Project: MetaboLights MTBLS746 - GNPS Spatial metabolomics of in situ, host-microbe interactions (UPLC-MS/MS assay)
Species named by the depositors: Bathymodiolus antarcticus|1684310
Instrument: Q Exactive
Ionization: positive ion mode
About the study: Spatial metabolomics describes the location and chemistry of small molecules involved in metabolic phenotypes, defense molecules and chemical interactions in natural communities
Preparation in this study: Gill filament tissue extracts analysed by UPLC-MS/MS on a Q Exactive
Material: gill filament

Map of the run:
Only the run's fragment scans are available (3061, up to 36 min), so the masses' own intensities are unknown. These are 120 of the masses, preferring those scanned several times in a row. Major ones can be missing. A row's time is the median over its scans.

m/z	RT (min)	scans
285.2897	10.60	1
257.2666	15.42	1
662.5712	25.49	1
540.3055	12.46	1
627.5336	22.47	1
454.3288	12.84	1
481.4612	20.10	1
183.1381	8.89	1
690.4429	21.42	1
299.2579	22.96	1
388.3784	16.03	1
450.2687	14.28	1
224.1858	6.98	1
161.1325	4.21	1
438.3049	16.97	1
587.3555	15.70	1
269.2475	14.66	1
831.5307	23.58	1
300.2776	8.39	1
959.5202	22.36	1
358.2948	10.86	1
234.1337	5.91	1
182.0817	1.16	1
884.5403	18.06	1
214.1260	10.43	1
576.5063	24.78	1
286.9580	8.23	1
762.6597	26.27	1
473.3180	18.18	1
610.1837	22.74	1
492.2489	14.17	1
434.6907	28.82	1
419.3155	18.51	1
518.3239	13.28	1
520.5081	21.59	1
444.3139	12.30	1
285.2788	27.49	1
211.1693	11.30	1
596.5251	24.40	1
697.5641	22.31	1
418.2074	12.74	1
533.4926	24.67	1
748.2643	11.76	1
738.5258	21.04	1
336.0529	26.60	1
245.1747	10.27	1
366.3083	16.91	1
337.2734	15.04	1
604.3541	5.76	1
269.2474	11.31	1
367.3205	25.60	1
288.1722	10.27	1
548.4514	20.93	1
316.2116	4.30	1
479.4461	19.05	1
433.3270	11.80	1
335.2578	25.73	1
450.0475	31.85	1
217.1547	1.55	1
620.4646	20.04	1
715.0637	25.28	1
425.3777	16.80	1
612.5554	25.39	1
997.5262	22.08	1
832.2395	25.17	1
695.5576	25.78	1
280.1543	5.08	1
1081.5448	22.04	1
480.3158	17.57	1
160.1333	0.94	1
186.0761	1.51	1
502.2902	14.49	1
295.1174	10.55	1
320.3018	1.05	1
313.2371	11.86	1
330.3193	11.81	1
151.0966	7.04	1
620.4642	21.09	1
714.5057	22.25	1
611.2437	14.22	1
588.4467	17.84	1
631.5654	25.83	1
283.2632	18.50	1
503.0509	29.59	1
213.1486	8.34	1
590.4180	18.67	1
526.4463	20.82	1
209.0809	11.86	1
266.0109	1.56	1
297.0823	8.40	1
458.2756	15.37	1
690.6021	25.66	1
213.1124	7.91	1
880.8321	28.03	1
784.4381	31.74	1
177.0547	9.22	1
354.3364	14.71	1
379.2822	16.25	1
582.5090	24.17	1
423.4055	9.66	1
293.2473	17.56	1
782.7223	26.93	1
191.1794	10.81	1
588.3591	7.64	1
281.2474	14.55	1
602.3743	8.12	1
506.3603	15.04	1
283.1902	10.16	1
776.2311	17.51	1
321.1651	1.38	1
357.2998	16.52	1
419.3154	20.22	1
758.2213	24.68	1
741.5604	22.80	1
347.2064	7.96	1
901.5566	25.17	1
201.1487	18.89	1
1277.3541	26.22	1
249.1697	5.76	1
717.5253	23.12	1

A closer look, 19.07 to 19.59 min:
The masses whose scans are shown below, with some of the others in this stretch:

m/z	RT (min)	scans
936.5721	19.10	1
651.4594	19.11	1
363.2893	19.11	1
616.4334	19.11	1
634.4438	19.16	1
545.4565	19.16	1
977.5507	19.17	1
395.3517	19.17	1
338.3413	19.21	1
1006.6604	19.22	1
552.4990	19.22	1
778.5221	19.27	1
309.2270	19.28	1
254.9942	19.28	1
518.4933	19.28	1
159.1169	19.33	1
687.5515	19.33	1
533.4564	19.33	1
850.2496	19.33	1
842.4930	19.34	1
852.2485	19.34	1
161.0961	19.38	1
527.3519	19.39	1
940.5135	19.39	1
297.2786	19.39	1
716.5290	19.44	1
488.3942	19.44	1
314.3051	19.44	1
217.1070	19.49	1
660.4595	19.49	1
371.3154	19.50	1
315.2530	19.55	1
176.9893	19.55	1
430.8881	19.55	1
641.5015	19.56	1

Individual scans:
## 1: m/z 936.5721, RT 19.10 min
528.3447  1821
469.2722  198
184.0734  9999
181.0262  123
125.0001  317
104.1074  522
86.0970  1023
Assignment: Fragments with one fitting formula: 104.1074 C5H14NO+, 86.0970 C5H12N+. Formula: undetermined. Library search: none.

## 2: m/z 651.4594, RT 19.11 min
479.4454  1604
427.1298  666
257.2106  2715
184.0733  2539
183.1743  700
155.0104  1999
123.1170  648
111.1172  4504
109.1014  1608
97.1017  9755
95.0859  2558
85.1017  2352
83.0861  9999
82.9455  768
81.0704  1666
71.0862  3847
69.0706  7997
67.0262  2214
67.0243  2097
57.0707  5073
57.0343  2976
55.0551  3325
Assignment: Fragments with one fitting formula: 123.1170 C9H15+, 111.1172 C8H15+, 109.1014 C8H13+, 97.1017 C7H13+, 95.0859 C7H11+, 85.1017 C6H13+, 83.0861 C6H11+, 81.0704 C6H9+, 71.0862 C5H11+, 69.0706 C5H9+. Formula: undetermined. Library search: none.

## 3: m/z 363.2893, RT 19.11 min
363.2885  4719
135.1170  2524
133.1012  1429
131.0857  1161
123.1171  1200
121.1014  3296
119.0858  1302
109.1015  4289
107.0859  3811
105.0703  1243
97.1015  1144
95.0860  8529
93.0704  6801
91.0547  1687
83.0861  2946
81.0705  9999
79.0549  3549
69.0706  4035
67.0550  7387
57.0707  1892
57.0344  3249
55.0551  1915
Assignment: Likely formula C23H40O4 ([M+H-H2O]+, ion C23H39O3+).
Annotated peaks: 55.0551 C4H7+; 57.0344 C3H5O+; 57.0707 C4H9+; 67.0550 C5H7+; 69.0706 C5H9+; 79.0549 C6H7+; 81.0705 C6H9+; 83.0861 C6H11+; 91.0547 C7H7+; 93.0704 C7H9+; 95.0860 C7H11+; 97.1015 C7H13+; 105.0703 C8H9+; 107.0859 C8H11+; 109.1015 C8H13+; 119.0858 C9H11+; 121.1014 C9H13+; 123.1171 C9H15+; 131.0857 C10H11+; 133.1012 C10H13+; 135.1170 C10H15+; 363.2885 precursor

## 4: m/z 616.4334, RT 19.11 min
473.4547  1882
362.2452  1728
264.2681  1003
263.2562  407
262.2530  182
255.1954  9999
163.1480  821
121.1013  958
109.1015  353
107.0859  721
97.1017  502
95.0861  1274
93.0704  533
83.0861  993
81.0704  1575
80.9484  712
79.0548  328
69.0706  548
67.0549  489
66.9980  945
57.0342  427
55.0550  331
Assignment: Ion formula probably C33H63NO7P+.
Annotated peaks: 57.0342 C3H5O+; 67.0549 C5H7+; 69.0706 C5H9+; 81.0704 C6H9+; 83.0861 C6H11+; 93.0704 C7H9+; 95.0861 C7H11+; 97.1017 C7H13+; 107.0859 C8H11+; 121.1013 C9H13+; 163.1480 C12H19+; 255.1954 C15H27O3+; 362.2452 C18H37NO4P+

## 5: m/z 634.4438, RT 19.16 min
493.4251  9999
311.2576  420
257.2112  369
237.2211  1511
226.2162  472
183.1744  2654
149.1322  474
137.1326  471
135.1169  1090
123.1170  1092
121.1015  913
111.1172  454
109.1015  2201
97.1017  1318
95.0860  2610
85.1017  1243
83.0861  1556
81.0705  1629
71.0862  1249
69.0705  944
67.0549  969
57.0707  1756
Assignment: [M+H]+ of PE 28:1, C33H64NO8P (rule-based lipid annotation). Only the total of carbons and double bonds is known.
Annotated peaks: 57.0707 C4H9+; 67.0549 C5H7+; 69.0705 C5H9+; 71.0862 C5H11+; 81.0705 C6H9+; 83.0861 C6H11+; 85.1017 C6H13+; 95.0860 C7H11+; 97.1017 C7H13+; 109.1015 C8H13+; 111.1172 C8H15+; 121.1015 C9H13+; 123.1170 C9H15+; 135.1169 C10H15+; 137.1326 C10H17+; 149.1322 C11H17+; 183.1744 C12H23O+; 226.2162 C14H28NO+; 237.2211 C16H29O+; 493.4251 C31H57O4+

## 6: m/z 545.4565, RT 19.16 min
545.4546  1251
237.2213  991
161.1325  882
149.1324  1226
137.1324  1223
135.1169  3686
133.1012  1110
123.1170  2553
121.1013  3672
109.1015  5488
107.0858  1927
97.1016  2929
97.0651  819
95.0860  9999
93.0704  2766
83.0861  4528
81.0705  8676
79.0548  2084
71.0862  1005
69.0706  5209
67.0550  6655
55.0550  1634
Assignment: Ion formula probably C35H61O4+.
Annotated peaks: 55.0550 C4H7+; 67.0550 C5H7+; 69.0706 C5H9+; 71.0862 C5H11+; 79.0548 C6H7+; 81.0705 C6H9+; 83.0861 C6H11+; 93.0704 C7H9+; 95.0860 C7H11+; 97.0651 C6H9O+; 97.1016 C7H13+; 107.0858 C8H11+; 109.1015 C8H13+; 121.1013 C9H13+; 123.1170 C9H15+; 133.1012 C10H13+; 135.1169 C10H15+; 137.1324 C10H17+; 149.1324 C11H17+; 161.1325 C12H17+; 237.2213 C16H29O+; 545.4546 precursor

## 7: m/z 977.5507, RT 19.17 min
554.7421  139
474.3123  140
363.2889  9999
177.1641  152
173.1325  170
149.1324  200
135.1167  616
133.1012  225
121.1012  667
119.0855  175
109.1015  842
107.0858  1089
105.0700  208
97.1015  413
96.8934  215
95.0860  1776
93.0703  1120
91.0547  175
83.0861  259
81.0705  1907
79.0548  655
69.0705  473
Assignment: Ion formula probably C49H87O15P2+.

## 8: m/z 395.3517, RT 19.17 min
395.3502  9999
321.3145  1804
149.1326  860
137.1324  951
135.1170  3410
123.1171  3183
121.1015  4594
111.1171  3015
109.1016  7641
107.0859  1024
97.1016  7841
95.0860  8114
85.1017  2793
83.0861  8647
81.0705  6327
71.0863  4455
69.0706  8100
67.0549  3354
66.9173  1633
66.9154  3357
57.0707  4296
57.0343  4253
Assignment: Ranked ion formulas (unconfirmed): C25H47O3+, score 0.88. If C25H47O3+: assigned ions: 149.1326 C11H17+, 137.1324 C10H17+, 135.1170 C10H15+, 123.1171 C9H15+, 121.1015 C9H13+, 111.1171 C8H15+, 109.1016 C8H13+, 107.0859 C8H11+, 97.1016 C7H13+, 95.0860 C7H11+, 85.1017 C6H13+, 83.0861 C6H11+, 81.0705 C6H9+, 71.0863 C5H11+, 69.0706 C5H9+, 67.0549 C5H7+, 57.0707 C4H9+, 57.0343 C3H5O+. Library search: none.

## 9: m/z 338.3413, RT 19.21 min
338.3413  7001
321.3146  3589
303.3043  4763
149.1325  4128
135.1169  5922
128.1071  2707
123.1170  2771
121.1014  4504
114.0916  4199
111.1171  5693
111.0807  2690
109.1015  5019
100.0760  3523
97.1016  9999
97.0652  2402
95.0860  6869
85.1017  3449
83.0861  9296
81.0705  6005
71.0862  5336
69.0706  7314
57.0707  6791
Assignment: Likely formula C22H43NO ([M+H]+, ion C22H44NO+). Class: Fatty Acyls.
Annotated peaks: 57.0707 C4H9+; 69.0706 C5H9+; 71.0862 C5H11+; 81.0705 C6H9+; 83.0861 C6H11+; 85.1017 C6H13+; 95.0860 C7H11+; 97.0652 C6H9O+; 97.1016 C7H13+; 100.0760 C5H10NO+; 109.1015 C8H13+; 111.0807 C7H11O+; 111.1171 C8H15+; 114.0916 C6H12NO+; 121.1014 C9H13+; 123.1170 C9H15+; 128.1071 C7H14NO+; 135.1169 C10H15+; 149.1325 C11H17+; 338.3413 precursor

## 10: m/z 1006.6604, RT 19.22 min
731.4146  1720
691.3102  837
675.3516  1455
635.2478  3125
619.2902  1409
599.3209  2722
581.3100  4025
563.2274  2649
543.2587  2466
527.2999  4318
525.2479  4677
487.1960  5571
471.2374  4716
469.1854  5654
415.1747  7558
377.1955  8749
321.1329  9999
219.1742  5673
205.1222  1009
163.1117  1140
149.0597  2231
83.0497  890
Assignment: Ion formula probably C59H92NO12+.

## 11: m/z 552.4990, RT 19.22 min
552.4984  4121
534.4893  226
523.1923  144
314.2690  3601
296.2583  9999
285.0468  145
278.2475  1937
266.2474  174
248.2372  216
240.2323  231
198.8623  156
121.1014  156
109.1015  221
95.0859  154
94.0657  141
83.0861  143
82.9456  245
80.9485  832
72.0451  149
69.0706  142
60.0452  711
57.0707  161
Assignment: Likely the lipid Cer 34:2;O3 (C34H65NO4, [M+H]+).
Annotated peaks: 60.0452 C2H6NO+; 296.2583 C18H34NO2+; 314.2690 C18H36NO3+; 552.4984 precursor

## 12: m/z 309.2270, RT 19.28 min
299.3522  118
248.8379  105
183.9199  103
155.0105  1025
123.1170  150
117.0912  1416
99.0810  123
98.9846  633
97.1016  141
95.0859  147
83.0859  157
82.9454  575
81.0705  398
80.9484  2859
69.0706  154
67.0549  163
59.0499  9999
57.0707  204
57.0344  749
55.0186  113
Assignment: Likely formula C15H32O6 ([M+H]+, ion C15H33O6+).
Annotated peaks: 57.0344 C3H5O+; 59.0499 C3H7O+; 117.0912 C6H13O2+

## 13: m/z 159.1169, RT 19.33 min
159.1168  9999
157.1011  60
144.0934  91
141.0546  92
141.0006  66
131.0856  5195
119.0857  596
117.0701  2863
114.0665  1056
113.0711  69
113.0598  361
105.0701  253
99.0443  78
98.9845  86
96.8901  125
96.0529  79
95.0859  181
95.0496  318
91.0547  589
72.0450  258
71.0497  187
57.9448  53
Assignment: Ion formula C12H15+; adduct and structure open.
Annotated peaks: 91.0547 C7H7+; 105.0701 C8H9+; 117.0701 C9H9+; 119.0857 C9H11+; 131.0856 C10H11+; 159.1168 precursor

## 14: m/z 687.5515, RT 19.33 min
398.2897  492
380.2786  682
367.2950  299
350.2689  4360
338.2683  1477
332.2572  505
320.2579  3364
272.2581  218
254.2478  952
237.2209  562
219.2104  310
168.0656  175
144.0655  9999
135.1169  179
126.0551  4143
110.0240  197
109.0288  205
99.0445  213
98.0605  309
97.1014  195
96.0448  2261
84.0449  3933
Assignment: Likely formula C38H74N2O8 ([M+H]+, ion C38H75N2O8+).
Annotated peaks: 84.0449 C4H6NO+; 96.0448 C5H6NO+; 126.0551 C6H8NO2+; 144.0655 C6H10NO3+; 254.2478 C16H32NO+; 350.2689 C21H36NO3+
Ranked candidates for C38H74N2O8 [M+H]+: 6% CC(C)CCCCCCCCCCC(O)CC(=O)NC1C(O)OC(CO)C(O)C1NC(=O)CC(O)CCCCCCCCCCC(C)C (in silico); 5% CCCCCCCCCCCCCC(O)CC(=O)NC1C(O)OC(CO)C(O)C1NC(=O)CC(O)CCCCCCCCCCCCC (in silico); 89% something else

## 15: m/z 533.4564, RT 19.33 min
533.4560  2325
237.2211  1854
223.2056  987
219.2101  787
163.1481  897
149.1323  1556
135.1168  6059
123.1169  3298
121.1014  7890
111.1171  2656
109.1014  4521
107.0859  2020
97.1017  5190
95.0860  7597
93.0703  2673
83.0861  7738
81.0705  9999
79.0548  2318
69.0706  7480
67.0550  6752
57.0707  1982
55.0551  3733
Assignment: Ion formula probably C34H61O4+.
Annotated peaks: 55.0551 C4H7+; 57.0707 C4H9+; 67.0550 C5H7+; 69.0706 C5H9+; 79.0548 C6H7+; 81.0705 C6H9+; 83.0861 C6H11+; 93.0703 C7H9+; 95.0860 C7H11+; 97.1017 C7H13+; 107.0859 C8H11+; 109.1014 C8H13+; 111.1171 C8H15+; 121.1014 C9H13+; 123.1169 C9H15+; 135.1168 C10H15+; 149.1323 C11H17+; 163.1481 C12H19+; 223.2056 C15H27O+; 237.2211 C16H29O+; 533.4560 precursor

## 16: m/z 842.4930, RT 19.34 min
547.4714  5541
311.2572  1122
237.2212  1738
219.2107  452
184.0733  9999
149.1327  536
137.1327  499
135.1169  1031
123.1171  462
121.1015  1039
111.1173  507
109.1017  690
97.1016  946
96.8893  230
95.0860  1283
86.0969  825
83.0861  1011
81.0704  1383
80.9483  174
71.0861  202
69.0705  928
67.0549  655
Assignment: Fragments with one fitting formula: 149.1327 C11H17+, 135.1169 C10H15+, 121.1015 C9H13+, 111.1173 C8H15+, 109.1017 C8H13+, 97.1016 C7H13+, 95.0860 C7H11+, 86.0969 C5H12N+, 83.0861 C6H11+, 81.0704 C6H9+, 69.0705 C5H9+, 67.0549 C5H7+. Formula: undetermined. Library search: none.

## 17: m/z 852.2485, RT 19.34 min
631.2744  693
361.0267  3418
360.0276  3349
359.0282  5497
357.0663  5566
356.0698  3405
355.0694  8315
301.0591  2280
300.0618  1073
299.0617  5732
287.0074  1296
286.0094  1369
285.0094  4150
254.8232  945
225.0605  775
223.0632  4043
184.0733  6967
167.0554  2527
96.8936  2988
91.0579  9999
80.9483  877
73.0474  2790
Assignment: Likely siloxane background ion.

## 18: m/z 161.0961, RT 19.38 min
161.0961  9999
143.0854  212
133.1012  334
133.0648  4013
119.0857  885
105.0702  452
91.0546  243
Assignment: Ion formula C11H13O+; adduct and structure open.
Annotated peaks: 91.0546 C7H7+; 105.0702 C8H9+; 119.0857 C9H11+; 133.0648 C9H9O+; 133.1012 C10H13+; 143.0854 C11H11+; 161.0961 precursor

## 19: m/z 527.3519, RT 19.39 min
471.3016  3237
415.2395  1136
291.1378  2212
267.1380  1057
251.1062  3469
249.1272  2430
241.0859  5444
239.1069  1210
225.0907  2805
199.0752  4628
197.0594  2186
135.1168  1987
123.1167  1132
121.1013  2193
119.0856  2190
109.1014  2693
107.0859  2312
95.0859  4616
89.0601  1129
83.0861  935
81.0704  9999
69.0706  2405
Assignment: Fragments with one fitting formula: 135.1168 C10H15+, 123.1167 C9H15+, 121.1013 C9H13+, 119.0856 C9H11+, 109.1014 C8H13+, 107.0859 C8H11+, 95.0859 C7H11+, 89.0601 C4H9O2+, 83.0861 C6H11+, 81.0704 C6H9+, 69.0706 C5H9+. Ranked ion formulas (unconfirmed): C28H51N2O5S+, score 0.13. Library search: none.

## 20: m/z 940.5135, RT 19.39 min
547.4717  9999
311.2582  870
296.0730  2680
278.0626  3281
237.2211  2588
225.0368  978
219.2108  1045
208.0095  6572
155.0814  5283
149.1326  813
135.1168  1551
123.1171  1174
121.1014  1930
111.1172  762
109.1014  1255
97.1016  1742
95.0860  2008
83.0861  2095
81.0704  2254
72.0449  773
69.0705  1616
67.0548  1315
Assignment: Fragments with one fitting formula: 149.1326 C11H17+, 135.1168 C10H15+, 123.1171 C9H15+, 121.1014 C9H13+, 111.1172 C8H15+, 109.1014 C8H13+, 97.1016 C7H13+, 95.0860 C7H11+, 83.0861 C6H11+, 81.0704 C6H9+, 72.0449 C3H6NO+, 69.0705 C5H9+, 67.0548 C5H7+. Formula: undetermined. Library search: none.

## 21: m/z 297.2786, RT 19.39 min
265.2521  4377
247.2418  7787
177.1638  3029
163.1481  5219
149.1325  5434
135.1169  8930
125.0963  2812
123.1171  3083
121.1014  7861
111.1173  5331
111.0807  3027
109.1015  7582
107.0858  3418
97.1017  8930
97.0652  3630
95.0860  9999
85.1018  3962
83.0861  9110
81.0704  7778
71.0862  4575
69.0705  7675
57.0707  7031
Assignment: Tentatively the lipid FA 18:1 methyl ester (C19H36O2, [M+H]+).
Annotated peaks: 57.0707 C4H9+; 69.0705 C5H9+; 71.0862 C5H11+; 81.0704 C6H9+; 83.0861 C6H11+; 85.1018 C6H13+; 95.0860 C7H11+; 97.0652 C6H9O+; 97.1017 C7H13+; 107.0858 C8H11+; 109.1015 C8H13+; 111.0807 C7H11O+; 111.1173 C8H15+; 121.1014 C9H13+; 123.1171 C9H15+; 125.0963 C8H13O+; 135.1169 C10H15+; 149.1325 C11H17+; 163.1481 C12H19+; 247.2418 C18H31+

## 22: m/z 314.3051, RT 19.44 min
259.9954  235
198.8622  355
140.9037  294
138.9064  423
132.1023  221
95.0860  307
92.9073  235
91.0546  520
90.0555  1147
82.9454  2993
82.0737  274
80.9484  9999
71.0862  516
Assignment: Ion formula probably C19H40NO2+. Some main peaks are unassigned, so the spectrum may be mixed.

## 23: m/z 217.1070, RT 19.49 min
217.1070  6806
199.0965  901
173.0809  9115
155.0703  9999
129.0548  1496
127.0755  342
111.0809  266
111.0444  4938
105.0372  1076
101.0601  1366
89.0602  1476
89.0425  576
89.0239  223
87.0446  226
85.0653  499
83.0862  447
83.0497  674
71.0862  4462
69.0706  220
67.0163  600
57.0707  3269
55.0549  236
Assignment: Ion formula C10H17O5+; adduct and structure open.
Annotated peaks: 57.0707 C4H9+; 71.0862 C5H11+; 83.0497 C5H7O+; 83.0862 C6H11+; 85.0653 C5H9O+; 89.0602 C4H9O2+; 101.0601 C5H9O2+; 111.0444 C6H7O2+; 129.0548 C6H9O3+; 155.0703 C8H11O3+; 173.0809 C8H13O4+; 199.0965 C10H15O4+; 217.1070 precursor

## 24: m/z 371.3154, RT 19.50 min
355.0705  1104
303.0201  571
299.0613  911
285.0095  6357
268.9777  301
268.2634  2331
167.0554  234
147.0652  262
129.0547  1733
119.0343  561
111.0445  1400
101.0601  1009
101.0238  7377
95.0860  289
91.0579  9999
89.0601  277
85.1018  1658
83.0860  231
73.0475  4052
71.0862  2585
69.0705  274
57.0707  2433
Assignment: Likely formula C22H42O4 ([M+H]+, ion C22H43O4+). Some main peaks are unassigned, so the spectrum may be mixed.

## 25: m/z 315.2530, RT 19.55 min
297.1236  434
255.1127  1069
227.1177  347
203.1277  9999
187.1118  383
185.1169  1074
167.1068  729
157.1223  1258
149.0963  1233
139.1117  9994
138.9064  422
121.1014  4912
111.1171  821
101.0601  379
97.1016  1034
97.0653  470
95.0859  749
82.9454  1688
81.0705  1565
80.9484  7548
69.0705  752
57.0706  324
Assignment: Likely formula C18H34O4 ([M+H]+, ion C18H35O4+). Class: Fatty Acyls.
Annotated peaks: 69.0705 C5H9+; 81.0705 C6H9+; 95.0859 C7H11+; 97.0653 C6H9O+; 97.1016 C7H13+; 111.1171 C8H15+; 121.1014 C9H13+; 139.1117 C9H15O+; 149.0963 C10H13O+; 157.1223 C9H17O2+; 167.1068 C10H15O2+; 185.1169 C10H17O3+; 203.1277 C10H19O4+
Ranked candidates for C18H34O4 [M+H]+: 28% Dibutyl sebacate, CCCCOC(=O)CCCCCCCCC(=O)OCCCC; 6% bis(2-methylpropyl) decanedioate, CC(C)COC(=O)CCCCCCCCC(=O)OCC(C)C; 3% 1-O-butyl 10-O-(2-methylpropyl) decanedioate, CCCCOC(=O)CCCCCCCCC(=O)OCC(C)C; 63% something else

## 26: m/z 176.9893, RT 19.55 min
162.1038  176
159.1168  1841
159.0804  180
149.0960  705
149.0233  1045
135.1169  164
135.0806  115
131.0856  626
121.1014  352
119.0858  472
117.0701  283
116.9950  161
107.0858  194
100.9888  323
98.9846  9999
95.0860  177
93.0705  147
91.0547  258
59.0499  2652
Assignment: Formula: undetermined. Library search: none.

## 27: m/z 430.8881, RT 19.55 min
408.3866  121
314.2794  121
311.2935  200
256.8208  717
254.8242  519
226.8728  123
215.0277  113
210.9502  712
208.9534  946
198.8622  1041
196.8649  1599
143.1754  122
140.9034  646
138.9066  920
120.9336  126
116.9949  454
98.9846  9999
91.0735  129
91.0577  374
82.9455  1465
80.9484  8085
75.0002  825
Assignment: Likely inorganic or metal-containing ion.

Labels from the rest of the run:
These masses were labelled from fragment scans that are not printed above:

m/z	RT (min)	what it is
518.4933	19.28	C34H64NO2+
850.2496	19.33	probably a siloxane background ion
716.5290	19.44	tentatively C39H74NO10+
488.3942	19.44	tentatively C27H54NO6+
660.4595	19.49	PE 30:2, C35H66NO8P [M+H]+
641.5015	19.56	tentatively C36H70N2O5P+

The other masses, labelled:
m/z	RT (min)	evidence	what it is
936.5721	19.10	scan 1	unassigned
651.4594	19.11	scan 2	unassigned
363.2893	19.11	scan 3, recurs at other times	probably C23H40O4 [M+H-H2O]+ (perhaps background, or a peak's tail)
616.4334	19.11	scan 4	tentatively C33H63NO7P+
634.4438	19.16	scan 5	PE 28:1, C33H64NO8P [M+H]+
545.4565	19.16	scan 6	tentatively C35H61O4+
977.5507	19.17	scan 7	tentatively C49H87O15P2+
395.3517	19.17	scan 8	unassigned
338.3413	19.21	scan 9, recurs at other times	probably C22H43NO [M+H]+ (perhaps background, or a peak's tail)
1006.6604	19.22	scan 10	tentatively C59H92NO12+
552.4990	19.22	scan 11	likely Cer 34:2;O3, C34H65NO4 [M+H]+
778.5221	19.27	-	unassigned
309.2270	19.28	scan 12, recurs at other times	probably C15H32O6 [M+H]+ (perhaps background, or a peak's tail)
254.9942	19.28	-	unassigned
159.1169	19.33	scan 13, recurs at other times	C12H15+ (perhaps background, or a peak's tail)
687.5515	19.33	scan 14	probably C38H74N2O8 [M+H]+
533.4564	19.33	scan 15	tentatively C34H61O4+
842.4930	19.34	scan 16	unassigned
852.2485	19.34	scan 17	probably a siloxane background ion
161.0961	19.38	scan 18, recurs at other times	C11H13O+ (perhaps background, or a peak's tail)
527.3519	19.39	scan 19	unassigned
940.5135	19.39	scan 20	unassigned
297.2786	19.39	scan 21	tentatively FA 18:1 methyl ester, C19H36O2 [M+H]+
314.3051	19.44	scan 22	tentatively C19H40NO2+ (the spectrum may be mixed)
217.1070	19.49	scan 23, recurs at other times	C10H17O5+ (perhaps background, or a peak's tail)
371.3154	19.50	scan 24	probably C22H42O4 [M+H]+ (the spectrum may be mixed)
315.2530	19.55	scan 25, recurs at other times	probably C18H34O4 [M+H]+ (perhaps background, or a peak's tail)
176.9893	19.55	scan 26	unassigned
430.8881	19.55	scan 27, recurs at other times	probably an inorganic or metal-containing ion (perhaps background, or a peak's tail)